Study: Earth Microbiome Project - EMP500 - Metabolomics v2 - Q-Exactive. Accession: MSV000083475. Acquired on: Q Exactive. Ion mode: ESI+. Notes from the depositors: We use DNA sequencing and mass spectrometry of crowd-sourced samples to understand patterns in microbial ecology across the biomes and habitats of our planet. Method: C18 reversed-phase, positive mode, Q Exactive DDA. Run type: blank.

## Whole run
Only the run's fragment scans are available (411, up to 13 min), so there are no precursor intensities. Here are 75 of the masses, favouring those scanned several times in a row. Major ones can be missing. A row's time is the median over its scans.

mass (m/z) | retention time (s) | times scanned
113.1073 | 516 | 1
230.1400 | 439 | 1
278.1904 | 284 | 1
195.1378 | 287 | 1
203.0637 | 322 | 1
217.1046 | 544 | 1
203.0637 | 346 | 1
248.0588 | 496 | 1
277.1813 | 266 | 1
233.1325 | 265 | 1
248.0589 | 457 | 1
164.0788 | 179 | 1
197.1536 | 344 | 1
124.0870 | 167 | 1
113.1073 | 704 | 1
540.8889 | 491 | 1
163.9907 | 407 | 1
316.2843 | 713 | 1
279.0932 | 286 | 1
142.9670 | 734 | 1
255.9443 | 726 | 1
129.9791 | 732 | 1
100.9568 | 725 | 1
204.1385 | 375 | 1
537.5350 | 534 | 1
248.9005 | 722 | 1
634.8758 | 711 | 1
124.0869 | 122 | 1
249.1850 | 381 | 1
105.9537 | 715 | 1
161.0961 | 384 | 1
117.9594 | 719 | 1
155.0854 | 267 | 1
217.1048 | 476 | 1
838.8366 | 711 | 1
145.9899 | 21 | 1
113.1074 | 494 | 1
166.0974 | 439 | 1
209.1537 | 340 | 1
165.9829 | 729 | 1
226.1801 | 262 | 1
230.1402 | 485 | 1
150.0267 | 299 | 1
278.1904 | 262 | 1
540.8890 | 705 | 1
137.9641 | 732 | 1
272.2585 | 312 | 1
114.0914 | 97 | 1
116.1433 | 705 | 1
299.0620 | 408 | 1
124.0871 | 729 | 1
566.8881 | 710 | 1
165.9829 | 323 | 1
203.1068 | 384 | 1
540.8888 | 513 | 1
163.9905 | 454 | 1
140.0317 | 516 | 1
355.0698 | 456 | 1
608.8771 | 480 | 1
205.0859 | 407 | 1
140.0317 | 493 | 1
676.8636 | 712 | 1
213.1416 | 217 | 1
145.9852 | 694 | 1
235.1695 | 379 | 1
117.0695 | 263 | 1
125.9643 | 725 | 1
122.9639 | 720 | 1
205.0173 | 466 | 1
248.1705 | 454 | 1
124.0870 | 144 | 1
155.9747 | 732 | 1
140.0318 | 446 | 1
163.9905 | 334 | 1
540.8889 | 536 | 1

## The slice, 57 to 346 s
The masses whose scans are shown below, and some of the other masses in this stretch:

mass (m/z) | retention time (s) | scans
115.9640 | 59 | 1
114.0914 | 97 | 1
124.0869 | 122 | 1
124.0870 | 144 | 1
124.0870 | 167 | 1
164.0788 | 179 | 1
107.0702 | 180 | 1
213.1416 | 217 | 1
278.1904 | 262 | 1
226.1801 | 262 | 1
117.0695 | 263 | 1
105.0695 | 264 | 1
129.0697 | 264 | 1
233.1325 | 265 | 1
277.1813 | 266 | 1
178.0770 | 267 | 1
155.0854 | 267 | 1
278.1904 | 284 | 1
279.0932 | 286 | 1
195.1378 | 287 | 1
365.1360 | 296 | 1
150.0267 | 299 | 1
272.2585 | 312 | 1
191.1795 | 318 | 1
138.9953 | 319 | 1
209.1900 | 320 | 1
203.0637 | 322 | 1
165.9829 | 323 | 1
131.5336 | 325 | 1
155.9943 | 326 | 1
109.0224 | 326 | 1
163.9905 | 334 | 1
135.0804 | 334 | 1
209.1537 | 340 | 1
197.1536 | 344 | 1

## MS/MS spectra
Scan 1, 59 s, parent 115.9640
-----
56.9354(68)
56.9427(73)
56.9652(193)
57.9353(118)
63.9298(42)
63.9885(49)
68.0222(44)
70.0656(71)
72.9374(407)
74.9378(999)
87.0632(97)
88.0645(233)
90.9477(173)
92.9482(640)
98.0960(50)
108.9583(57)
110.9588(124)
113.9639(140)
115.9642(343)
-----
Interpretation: Reads as inorganic or metal-containing ion. Estimated probability 0.80.

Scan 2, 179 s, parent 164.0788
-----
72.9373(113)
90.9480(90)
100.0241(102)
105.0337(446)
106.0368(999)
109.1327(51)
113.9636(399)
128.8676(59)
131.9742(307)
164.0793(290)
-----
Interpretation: Tentative composition C10H11O2+. What was isolated is the M+1 isotope of that ion.

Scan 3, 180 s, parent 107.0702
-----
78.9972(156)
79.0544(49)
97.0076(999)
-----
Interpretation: Likely formula C4H10O3 ([M+H]+, ion C4H11O3+). Much of the strong signal is not assigned to this ion.

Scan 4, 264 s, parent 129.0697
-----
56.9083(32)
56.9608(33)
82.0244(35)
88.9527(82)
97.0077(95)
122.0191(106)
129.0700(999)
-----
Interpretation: Tentative composition C10H9+.

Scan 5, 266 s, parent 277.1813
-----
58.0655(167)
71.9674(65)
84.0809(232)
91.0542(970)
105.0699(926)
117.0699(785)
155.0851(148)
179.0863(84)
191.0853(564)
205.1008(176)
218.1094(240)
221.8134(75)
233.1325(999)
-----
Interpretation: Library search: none. Formula: undetermined.

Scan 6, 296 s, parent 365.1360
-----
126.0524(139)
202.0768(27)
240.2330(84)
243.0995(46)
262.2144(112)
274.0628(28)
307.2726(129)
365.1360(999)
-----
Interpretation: The ion is C20H22NaO5+. Another ion of the same compound would help confirm this.

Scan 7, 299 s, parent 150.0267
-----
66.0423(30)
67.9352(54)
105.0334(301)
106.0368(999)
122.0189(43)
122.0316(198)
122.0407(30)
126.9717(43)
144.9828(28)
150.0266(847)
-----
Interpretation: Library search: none. Formula: undetermined. Neutral losses: CO to 122.0316, CO2 to 106.0368.

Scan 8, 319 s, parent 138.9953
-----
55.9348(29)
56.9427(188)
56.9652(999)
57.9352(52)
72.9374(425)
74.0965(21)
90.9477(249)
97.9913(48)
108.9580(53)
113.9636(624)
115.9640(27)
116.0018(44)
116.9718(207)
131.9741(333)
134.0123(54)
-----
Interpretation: Reads as inorganic or metal-containing ion. Estimated probability 0.80.

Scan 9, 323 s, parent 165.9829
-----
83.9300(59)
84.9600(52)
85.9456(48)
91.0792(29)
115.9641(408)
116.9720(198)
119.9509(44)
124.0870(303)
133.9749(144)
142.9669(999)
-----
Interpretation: Reads as inorganic or metal-containing ion. Estimated probability 0.80.

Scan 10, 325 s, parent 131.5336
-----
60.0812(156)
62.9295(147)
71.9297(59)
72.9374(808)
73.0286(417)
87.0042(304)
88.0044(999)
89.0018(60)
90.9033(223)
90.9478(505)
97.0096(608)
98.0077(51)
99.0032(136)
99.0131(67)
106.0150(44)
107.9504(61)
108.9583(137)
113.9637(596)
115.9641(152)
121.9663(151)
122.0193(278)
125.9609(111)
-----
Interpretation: Reads as inorganic or metal-containing ion. This scan alone may not settle the call. Estimated probability 0.78.

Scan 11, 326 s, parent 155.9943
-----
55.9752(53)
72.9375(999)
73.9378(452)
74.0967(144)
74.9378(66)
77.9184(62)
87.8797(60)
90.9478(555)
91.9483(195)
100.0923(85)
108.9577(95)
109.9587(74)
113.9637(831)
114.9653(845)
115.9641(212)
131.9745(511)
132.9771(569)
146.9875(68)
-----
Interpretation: Reads as inorganic or metal-containing ion. Estimated probability 0.80.

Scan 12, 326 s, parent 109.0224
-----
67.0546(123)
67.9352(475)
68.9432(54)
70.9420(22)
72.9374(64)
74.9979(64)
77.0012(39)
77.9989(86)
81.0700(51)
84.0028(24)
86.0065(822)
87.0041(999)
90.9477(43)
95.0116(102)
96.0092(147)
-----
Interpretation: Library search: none. Formula: undetermined.

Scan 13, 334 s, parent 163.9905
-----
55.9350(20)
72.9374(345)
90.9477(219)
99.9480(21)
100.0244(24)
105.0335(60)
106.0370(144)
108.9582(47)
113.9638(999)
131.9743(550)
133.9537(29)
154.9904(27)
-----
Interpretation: Reads as inorganic or metal-containing ion. Estimated probability 0.80.

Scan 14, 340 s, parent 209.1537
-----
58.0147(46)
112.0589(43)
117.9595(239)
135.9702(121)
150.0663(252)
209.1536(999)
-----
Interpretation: The ion is C13H21O2+. This scan alone may not settle the call.

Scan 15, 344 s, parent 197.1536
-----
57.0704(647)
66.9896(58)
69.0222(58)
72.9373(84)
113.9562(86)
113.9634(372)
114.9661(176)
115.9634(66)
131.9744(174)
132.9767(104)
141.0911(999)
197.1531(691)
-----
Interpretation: The ion is C12H21O2+. This scan alone may not settle the call. Estimated probability 0.97.
Peak formulas, by exact mass:
  57.0704: C4H9+
  141.0911: C8H13O2+
  197.1531: precursor

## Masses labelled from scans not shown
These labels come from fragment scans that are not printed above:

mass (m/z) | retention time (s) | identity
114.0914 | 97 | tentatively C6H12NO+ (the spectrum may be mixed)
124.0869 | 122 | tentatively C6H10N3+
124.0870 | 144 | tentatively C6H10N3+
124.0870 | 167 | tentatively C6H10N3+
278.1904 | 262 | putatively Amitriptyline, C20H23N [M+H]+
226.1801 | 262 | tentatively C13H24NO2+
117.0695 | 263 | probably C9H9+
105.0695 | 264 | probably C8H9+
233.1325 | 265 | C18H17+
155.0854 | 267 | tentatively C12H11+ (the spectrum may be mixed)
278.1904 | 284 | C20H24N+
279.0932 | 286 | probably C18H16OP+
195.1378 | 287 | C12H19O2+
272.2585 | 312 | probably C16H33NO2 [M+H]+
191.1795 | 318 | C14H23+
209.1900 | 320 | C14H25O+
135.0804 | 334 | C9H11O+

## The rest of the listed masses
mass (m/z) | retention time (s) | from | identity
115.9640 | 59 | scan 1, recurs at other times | probably an inorganic or metal-containing ion (perhaps background, or a peak's tail)
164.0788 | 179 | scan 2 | perhaps an isotope peak of C10H11O2+
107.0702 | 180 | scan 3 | probably C4H10O3 [M+H]+ (the spectrum may be mixed)
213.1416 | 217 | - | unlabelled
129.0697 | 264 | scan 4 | tentatively C10H9+
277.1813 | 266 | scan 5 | unlabelled
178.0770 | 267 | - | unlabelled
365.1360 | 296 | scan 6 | probably C20H22NaO5+
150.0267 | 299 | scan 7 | unlabelled
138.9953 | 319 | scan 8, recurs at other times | probably an inorganic or metal-containing ion (perhaps background, or a peak's tail)
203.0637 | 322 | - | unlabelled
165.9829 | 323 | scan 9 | probably an inorganic or metal-containing ion
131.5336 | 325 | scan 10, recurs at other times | probably an inorganic or metal-containing ion (perhaps background, or a peak's tail)
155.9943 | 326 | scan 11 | probably an inorganic or metal-containing ion
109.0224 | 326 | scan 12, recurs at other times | unlabelled (perhaps background, or a peak's tail)
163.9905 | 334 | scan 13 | probably an inorganic or metal-containing ion
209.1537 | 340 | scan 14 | probably C13H21O2+
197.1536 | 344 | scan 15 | probably C12H21O2+